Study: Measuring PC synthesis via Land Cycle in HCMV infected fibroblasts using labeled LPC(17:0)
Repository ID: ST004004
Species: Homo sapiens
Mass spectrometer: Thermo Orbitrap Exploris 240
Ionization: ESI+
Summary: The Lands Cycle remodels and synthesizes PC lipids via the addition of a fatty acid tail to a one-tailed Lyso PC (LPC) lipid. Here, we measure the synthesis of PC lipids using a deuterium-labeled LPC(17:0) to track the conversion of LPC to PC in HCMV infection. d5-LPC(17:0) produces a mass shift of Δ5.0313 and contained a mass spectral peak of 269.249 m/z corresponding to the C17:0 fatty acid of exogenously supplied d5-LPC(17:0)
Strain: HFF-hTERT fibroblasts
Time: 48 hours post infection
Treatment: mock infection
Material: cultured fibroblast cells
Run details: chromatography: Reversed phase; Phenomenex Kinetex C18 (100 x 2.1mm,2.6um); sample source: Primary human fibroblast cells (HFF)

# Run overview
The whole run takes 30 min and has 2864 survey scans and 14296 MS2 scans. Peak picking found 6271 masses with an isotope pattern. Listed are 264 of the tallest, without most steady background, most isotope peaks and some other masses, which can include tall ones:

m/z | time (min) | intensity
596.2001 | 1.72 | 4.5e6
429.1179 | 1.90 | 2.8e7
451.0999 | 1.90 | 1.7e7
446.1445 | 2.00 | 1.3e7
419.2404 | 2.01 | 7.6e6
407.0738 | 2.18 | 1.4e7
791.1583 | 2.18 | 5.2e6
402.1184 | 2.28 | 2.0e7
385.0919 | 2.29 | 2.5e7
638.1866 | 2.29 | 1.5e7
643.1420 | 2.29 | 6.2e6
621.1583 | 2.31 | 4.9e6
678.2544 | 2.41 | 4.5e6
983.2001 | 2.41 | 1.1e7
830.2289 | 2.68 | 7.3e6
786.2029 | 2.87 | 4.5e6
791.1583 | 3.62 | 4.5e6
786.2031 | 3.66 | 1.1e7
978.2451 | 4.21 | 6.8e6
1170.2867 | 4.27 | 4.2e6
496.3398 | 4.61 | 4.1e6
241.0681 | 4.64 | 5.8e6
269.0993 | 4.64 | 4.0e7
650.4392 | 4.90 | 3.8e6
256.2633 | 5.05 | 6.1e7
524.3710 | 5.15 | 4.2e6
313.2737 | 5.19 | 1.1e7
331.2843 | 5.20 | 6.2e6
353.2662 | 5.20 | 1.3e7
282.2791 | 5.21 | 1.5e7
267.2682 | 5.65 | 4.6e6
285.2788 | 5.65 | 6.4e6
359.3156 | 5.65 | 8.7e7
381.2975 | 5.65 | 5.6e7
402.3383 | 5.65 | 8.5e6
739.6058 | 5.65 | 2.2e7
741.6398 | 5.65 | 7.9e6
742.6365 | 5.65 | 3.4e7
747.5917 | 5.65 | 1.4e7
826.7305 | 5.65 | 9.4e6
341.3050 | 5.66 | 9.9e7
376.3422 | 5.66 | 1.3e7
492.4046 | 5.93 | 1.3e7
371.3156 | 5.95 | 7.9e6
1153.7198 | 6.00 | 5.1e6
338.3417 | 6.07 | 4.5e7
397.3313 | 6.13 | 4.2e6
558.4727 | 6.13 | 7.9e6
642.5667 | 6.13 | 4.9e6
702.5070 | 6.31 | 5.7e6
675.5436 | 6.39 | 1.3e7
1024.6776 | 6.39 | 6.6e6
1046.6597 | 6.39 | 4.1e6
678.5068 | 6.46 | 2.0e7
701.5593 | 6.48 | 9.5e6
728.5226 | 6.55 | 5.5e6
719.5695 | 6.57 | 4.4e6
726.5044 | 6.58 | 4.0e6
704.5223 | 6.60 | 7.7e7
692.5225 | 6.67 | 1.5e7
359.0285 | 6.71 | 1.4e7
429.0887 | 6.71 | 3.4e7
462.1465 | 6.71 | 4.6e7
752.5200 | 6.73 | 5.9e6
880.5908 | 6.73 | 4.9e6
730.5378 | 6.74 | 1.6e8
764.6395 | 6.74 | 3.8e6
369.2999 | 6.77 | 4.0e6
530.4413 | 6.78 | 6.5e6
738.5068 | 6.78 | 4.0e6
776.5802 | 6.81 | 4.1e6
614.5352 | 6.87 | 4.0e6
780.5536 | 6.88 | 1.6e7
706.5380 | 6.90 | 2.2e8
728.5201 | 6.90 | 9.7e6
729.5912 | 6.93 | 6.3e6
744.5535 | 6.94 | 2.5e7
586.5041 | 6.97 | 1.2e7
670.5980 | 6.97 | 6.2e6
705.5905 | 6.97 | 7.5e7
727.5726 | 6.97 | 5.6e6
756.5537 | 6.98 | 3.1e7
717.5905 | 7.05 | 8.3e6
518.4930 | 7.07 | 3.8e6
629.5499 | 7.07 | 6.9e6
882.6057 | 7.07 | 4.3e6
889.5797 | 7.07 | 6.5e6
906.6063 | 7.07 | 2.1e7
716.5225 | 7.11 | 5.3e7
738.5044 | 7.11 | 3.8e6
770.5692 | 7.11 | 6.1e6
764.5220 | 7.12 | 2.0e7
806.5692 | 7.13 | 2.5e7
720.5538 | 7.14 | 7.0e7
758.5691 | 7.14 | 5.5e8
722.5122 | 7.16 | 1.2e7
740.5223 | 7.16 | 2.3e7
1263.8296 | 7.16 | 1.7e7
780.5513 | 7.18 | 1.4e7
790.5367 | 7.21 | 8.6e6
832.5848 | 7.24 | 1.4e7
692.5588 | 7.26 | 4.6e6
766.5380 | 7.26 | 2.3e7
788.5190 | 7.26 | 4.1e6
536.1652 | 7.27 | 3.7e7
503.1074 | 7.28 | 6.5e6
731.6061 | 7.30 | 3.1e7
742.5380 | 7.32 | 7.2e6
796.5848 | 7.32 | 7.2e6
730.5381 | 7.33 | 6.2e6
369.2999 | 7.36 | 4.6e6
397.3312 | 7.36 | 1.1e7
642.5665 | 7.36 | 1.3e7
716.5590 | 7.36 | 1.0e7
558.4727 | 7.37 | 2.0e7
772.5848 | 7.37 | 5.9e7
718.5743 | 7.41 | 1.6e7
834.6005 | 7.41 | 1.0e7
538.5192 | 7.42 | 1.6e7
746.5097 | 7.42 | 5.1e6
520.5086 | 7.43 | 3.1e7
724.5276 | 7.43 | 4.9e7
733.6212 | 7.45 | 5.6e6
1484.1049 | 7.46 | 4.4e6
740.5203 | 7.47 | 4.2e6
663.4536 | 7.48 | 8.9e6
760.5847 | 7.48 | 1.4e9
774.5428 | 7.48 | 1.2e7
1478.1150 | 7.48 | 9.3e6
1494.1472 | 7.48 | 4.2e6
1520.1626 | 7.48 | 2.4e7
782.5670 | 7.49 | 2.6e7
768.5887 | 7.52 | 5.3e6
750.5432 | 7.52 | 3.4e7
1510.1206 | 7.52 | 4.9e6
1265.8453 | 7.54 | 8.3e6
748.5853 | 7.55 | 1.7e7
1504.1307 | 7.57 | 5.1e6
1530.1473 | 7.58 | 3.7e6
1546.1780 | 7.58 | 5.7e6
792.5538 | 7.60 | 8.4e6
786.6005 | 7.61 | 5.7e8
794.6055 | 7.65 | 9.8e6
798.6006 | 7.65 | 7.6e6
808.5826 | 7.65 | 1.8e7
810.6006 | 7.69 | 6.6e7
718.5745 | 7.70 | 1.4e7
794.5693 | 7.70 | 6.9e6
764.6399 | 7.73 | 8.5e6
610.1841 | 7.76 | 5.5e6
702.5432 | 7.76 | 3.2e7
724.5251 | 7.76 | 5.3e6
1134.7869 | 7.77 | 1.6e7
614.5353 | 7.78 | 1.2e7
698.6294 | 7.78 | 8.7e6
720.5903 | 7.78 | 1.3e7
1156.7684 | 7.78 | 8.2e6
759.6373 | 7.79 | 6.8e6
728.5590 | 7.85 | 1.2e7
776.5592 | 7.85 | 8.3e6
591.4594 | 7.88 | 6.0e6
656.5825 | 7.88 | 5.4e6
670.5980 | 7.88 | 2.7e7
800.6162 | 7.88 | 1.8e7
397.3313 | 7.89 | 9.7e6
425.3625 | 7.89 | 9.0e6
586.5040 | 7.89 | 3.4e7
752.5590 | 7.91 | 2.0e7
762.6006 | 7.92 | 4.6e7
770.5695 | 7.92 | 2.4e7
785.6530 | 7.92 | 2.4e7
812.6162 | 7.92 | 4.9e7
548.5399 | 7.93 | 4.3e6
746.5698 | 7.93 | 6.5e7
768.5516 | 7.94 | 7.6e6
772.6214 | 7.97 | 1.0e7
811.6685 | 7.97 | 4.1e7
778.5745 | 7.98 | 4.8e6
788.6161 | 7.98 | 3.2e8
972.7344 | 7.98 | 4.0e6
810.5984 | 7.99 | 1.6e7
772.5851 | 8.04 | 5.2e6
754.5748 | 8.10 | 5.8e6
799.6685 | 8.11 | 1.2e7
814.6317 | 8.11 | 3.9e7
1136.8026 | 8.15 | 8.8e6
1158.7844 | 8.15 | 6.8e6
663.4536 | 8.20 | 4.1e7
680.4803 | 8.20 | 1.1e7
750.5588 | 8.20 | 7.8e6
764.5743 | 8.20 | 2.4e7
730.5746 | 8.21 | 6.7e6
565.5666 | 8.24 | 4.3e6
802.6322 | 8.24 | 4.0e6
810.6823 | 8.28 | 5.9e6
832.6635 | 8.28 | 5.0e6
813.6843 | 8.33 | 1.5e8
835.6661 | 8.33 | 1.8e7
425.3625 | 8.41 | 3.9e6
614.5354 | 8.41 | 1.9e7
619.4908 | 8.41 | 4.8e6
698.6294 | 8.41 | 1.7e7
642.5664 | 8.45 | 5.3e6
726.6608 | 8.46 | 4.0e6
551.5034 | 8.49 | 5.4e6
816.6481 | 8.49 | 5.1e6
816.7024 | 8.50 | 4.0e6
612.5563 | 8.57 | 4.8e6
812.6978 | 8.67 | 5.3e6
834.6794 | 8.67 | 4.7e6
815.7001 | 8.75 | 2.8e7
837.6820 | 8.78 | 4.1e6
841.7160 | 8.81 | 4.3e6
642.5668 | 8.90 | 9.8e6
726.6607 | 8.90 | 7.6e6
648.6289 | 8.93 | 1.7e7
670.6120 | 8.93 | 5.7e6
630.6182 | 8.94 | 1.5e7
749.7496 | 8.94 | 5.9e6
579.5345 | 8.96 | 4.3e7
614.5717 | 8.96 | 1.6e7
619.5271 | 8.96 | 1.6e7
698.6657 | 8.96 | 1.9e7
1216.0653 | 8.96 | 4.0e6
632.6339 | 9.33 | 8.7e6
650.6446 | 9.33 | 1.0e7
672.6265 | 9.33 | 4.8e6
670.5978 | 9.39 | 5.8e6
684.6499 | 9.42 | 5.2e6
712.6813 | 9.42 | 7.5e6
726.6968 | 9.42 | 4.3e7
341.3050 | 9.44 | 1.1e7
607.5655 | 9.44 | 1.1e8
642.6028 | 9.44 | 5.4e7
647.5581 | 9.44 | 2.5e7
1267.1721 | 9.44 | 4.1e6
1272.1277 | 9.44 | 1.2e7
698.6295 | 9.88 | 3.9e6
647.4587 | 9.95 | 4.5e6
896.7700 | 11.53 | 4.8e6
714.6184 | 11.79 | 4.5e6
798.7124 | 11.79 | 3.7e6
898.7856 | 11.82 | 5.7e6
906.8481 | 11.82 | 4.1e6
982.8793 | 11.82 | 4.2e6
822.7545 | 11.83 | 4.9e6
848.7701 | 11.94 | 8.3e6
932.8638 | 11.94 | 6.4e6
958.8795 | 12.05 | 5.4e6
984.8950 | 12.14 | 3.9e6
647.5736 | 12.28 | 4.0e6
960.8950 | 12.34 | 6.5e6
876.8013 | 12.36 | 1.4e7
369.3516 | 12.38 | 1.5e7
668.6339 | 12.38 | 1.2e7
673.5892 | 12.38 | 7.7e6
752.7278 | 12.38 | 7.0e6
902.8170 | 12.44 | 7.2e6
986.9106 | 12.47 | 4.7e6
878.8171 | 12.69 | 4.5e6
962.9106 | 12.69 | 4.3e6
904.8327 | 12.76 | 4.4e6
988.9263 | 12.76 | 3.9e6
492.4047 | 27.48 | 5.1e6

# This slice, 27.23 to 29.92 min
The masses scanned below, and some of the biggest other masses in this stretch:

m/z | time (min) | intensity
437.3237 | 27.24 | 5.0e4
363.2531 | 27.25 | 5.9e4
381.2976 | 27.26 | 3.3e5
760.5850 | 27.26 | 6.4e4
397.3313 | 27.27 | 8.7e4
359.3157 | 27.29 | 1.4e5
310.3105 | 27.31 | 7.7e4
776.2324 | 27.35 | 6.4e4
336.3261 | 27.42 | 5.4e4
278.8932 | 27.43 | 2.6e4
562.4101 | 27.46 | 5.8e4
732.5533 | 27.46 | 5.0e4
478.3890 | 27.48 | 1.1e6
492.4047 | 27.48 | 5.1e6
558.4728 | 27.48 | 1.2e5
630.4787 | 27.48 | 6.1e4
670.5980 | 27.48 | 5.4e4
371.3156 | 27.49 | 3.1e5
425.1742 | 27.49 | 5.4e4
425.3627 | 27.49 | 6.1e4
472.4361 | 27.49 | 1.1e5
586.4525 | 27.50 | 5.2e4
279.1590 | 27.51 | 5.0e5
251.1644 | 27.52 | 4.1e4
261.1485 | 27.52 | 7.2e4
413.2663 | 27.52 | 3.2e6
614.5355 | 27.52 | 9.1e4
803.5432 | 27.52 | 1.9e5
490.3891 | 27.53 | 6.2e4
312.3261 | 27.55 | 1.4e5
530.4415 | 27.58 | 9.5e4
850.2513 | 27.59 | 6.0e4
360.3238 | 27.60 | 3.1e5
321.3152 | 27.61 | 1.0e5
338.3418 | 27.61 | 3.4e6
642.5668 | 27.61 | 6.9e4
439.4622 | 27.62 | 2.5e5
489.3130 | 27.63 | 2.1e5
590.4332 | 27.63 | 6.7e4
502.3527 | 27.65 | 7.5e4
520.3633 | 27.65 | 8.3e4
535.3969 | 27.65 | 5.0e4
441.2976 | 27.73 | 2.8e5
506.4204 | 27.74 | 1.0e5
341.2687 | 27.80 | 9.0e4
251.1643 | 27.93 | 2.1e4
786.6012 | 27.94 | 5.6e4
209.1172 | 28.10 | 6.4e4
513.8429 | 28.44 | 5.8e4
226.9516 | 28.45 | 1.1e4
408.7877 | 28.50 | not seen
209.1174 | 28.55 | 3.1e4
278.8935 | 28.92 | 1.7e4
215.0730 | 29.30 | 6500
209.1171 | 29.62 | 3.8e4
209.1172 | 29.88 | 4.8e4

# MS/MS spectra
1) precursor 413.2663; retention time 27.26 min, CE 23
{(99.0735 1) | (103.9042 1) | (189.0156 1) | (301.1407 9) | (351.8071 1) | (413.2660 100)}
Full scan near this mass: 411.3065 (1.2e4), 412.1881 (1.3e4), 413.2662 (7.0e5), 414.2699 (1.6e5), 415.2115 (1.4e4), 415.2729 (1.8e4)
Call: Peaks explained: 301.1407 C16H22NaO4+, 189.0156 C8H6NaO4+. [M+Na]+ of C24H38O4; a weak lead is Diisooctyl phthalate, CC(C)CCCCCOC(=O)c1ccccc1C(=O)OCCCCCC(C)C or something close to it. (p = 0.63)

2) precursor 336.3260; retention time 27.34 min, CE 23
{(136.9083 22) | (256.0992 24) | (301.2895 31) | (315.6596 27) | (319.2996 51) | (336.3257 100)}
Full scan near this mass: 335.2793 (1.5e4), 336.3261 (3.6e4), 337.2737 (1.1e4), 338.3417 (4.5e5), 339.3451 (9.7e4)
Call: Assigned product ions: 319.2996 C22H39O+, 301.2895 C22H37+. Ion formula C22H42NO+; adduct and structure open. (p = 0.97)

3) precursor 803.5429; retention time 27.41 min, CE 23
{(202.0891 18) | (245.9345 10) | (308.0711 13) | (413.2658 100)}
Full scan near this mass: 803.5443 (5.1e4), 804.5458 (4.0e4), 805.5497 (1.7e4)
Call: Appears at about the same time as scan 1, and the two masses fit one molecule, C24H38O4, as [M+Na]+ there and [2M+Na]+ here. That would make the ion C48H76NaO8+.

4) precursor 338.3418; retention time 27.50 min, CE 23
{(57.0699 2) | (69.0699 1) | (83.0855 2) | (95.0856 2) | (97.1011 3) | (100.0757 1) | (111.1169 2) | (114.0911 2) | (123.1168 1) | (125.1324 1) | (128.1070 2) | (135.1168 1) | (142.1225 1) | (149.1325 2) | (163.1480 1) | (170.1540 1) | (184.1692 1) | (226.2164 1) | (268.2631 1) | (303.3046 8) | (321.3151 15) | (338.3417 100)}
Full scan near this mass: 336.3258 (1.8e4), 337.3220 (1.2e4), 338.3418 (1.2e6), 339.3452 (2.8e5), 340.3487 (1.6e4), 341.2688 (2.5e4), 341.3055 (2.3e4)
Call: Fragments: 321.3151 C22H41O+, 303.3046 C22H39+. C22H44NO+; most likely C22H43NO as [M+H]+. No structure assigned. (p = 1.00) Class: Fatty Acyls.

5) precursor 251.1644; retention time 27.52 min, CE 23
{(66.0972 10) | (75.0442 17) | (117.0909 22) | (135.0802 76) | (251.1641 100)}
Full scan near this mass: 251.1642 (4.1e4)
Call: Peaks explained: 135.0802 C9H11O+, 117.0909 C6H13O2+, 75.0442 C3H7O2+. Ion formula C15H23O3+; adduct and structure open. (p = 1.00)

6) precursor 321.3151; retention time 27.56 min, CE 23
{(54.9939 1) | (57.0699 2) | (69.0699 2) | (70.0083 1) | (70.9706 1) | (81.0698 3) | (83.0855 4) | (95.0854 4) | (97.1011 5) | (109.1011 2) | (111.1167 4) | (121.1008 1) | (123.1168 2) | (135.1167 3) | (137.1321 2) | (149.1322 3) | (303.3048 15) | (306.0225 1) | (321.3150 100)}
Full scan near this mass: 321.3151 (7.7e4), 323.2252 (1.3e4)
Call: Appears at about the same time as scan 4, and the two masses fit one molecule, C22H43NO, as [M+H]+ there and [M+H-NH3]+ here. That would make the ion C22H41O+.

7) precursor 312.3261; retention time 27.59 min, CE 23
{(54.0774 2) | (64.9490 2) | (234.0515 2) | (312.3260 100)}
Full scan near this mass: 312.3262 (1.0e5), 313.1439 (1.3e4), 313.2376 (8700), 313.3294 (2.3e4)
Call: Tentative composition C20H42NO+.

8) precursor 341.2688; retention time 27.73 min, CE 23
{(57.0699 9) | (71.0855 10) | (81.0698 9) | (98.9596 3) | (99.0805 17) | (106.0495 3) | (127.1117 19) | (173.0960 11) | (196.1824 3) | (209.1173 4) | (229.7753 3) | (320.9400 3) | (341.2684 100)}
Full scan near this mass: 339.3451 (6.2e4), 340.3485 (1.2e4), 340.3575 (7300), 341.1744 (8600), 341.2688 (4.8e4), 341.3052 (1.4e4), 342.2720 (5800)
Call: Fragment formulas: 173.0960 C12H13O+, 127.1117 C8H15O+, 99.0805 C6H11O+. Ion formula C20H37O4+; adduct and structure open. (p = 0.98)

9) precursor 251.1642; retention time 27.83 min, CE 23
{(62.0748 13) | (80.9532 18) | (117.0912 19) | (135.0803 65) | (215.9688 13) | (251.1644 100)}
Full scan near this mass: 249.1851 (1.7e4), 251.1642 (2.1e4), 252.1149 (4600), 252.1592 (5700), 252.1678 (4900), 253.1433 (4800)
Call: Fragment formulas: 135.0803 C9H11O+, 117.0912 C6H13O2+. Ion formula C15H23O3+; adduct and structure open. (p = 0.98)

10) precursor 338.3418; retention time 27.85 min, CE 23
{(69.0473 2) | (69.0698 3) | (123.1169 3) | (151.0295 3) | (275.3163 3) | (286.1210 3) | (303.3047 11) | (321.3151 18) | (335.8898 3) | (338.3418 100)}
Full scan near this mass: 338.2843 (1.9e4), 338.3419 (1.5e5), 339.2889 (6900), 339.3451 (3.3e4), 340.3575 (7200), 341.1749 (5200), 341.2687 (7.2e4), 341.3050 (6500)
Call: Peaks explained: 321.3151 C22H41O+, 303.3047 C22H39+, 123.1169 C9H15+, 69.0698 C5H9+. Ion formula C22H44NO+; adduct and structure open. (p = 0.99)

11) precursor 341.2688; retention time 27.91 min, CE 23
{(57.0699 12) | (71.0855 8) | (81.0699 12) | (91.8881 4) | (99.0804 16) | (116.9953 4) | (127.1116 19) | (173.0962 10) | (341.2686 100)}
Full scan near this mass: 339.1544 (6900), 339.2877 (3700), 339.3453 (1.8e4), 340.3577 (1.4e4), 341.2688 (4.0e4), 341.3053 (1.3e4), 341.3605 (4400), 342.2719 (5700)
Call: Assigned product ions: 127.1116 C8H15O+, 99.0804 C6H11O+, 81.0699 C6H9+, 57.0699 C4H9+. Ion formula C20H37O4+; adduct and structure open. (p = 0.98)

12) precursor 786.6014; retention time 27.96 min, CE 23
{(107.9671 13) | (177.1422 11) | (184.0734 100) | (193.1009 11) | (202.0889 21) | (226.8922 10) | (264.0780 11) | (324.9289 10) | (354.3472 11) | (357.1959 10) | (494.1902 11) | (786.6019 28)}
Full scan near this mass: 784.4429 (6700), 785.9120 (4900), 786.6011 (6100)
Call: Peaks explained: 193.1009 C15H13+, 184.0734 C5H15NO4P+. Lipid: PC 36:2 (C44H84NO8P, [M+H]+). Sum composition; the individual chains are not resolved.

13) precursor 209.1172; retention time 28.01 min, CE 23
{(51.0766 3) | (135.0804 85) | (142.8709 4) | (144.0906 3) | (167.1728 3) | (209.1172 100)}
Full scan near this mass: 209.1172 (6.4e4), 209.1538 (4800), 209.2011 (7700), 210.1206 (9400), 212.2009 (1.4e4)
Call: Ion formula C12H17O3+; adduct and structure open. (p = 0.99)

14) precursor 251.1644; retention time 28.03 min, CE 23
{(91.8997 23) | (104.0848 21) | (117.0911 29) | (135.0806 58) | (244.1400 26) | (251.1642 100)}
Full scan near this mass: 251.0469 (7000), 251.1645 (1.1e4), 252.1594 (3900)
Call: Assigned ions: 135.0806 C9H11O+, 117.0911 C6H13O2+. Ion formula C15H23O3+; adduct and structure open. (p = 0.93)

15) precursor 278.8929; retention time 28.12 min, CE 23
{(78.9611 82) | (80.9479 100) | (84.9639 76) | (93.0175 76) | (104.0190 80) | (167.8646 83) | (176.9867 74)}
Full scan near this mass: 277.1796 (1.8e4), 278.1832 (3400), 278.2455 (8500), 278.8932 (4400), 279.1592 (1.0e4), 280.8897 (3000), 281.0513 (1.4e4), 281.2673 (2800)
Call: Likely inorganic or metal-containing ion. (p = 0.65) The spectrum may be mixed.

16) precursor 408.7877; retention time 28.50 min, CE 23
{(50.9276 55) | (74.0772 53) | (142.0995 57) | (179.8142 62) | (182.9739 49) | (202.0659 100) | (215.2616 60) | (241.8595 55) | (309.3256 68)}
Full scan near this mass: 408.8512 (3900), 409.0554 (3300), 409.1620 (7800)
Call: Likely inorganic or metal-containing ion. A better scan would help confirm this. (p = 0.78)

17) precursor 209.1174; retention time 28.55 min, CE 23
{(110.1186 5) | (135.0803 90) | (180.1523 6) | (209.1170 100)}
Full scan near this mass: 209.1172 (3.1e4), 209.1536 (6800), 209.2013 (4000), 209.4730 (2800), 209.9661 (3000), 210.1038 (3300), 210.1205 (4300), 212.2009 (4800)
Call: Ion formula C12H17O3+; adduct and structure open. (p = 0.93).
Candidates for C12H16O3 [M+H]+, with the chance of each: ethyl 2-(4-methoxyphenyl)propanoate, CCOC(=O)C(C)c1ccc(OC)cc1: 15%; something else: 85%

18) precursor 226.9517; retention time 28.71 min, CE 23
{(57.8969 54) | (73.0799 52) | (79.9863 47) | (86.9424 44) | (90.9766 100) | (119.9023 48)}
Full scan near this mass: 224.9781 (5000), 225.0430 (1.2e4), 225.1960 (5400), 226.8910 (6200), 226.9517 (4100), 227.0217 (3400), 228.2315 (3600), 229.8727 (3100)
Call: Likely salt cluster ion. (p = 0.65) The spectrum may be mixed.

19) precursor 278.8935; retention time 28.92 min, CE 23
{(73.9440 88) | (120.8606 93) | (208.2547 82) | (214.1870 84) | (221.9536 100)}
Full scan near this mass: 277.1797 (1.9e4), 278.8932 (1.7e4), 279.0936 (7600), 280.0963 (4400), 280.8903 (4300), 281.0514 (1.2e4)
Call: Likely inorganic or metal-containing ion. (p = 0.65)

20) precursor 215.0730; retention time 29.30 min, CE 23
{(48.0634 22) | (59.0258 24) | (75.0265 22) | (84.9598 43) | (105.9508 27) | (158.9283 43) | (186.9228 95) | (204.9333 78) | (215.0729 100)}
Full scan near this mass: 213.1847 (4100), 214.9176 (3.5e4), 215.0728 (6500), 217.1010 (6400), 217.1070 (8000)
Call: Likely inorganic or metal-containing ion. (p = 0.80) The spectrum may be mixed.

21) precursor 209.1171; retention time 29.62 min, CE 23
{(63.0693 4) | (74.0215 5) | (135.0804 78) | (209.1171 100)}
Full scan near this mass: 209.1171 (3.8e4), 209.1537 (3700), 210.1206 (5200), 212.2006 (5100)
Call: Ion formula C12H17O3+; adduct and structure open. (p = 0.99)

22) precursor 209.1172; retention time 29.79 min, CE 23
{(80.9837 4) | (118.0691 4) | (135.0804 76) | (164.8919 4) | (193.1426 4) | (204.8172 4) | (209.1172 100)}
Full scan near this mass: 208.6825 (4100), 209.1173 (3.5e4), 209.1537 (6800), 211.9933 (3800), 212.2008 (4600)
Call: Ion formula C12H17O3+; adduct and structure open. (p = 0.97)

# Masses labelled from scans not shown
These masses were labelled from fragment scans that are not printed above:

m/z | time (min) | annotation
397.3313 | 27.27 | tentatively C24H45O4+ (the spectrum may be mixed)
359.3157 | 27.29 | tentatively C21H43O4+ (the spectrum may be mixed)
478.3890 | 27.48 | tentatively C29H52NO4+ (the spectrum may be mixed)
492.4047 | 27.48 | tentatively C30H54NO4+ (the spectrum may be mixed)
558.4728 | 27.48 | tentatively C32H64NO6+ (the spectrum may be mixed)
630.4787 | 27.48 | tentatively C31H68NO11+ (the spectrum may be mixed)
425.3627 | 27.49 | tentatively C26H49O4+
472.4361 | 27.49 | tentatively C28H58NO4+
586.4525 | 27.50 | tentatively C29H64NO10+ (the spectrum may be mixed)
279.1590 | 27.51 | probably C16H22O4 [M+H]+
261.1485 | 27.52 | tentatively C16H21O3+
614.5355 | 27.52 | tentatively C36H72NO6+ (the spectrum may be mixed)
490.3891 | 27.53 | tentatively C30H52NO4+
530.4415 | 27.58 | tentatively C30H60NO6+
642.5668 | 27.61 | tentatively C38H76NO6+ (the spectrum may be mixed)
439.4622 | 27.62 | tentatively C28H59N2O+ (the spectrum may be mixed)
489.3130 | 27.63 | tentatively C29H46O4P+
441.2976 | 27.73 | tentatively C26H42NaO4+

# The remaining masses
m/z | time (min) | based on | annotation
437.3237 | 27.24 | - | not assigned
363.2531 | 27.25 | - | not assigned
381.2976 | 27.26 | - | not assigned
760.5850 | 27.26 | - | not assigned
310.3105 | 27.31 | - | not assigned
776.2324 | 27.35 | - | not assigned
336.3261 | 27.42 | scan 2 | C22H42NO+
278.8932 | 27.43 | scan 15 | probably an inorganic or metal-containing ion
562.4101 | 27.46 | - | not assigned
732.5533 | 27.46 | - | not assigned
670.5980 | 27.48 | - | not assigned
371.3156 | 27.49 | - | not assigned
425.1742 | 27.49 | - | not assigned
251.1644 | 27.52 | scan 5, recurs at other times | C15H23O3+ (perhaps background, or a peak's tail)
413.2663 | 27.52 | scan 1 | tentatively Diisooctyl phthalate or an isomer, C24H38O4 [M+Na]+, usually a lab contaminant
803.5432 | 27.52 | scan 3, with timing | probably [2M+Na]+ of the molecule that gives 413.2663 (tentatively Diisooctyl phthalate or an isomer), usually a lab contaminant
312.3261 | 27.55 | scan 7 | tentatively C20H42NO+
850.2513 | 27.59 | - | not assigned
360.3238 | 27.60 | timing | probably [M+Na]+ of the molecule that gives 338.3418 (C22H43NO)
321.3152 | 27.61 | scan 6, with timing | probably [M+H-NH3]+ of the molecule that gives 338.3418 (C22H43NO)
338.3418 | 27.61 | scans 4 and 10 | probably C22H43NO [M+H]+
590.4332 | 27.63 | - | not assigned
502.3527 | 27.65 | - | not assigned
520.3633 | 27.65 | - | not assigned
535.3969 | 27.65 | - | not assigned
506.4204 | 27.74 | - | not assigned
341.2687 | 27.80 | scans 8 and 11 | C20H37O4+
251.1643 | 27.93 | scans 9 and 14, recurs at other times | C15H23O3+ (perhaps background, or a peak's tail)
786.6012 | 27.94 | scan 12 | PC 36:2, C44H84NO8P [M+H]+
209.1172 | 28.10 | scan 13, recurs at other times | C12H17O3+ (perhaps background, or a peak's tail)
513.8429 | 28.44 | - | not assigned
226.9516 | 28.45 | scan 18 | probably a salt cluster ion
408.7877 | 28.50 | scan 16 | probably an inorganic or metal-containing ion (not in the survey scan, so doubtful)
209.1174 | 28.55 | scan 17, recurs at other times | C12H17O3+ (perhaps background, or a peak's tail)
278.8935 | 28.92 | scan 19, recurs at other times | probably an inorganic or metal-containing ion (perhaps background, or a peak's tail)
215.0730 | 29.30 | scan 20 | probably an inorganic or metal-containing ion
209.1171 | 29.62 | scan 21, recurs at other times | C12H17O3+ (perhaps background, or a peak's tail)
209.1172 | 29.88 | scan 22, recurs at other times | C12H17O3+ (perhaps background, or a peak's tail)

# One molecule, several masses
- At 27.52 min, 2 masses probably come from one molecule, tentatively Diisooctyl phthalate or an isomer (C24H38O4), usually a lab contaminant: 413.2663 [M+Na]+ and 803.5432 [2M+Na]+.
- At 27.61 min, 3 masses probably come from one molecule, C22H43NO: 338.3418 [M+H]+, 360.3238 [M+Na]+ and 321.3152 [M+H-NH3]+.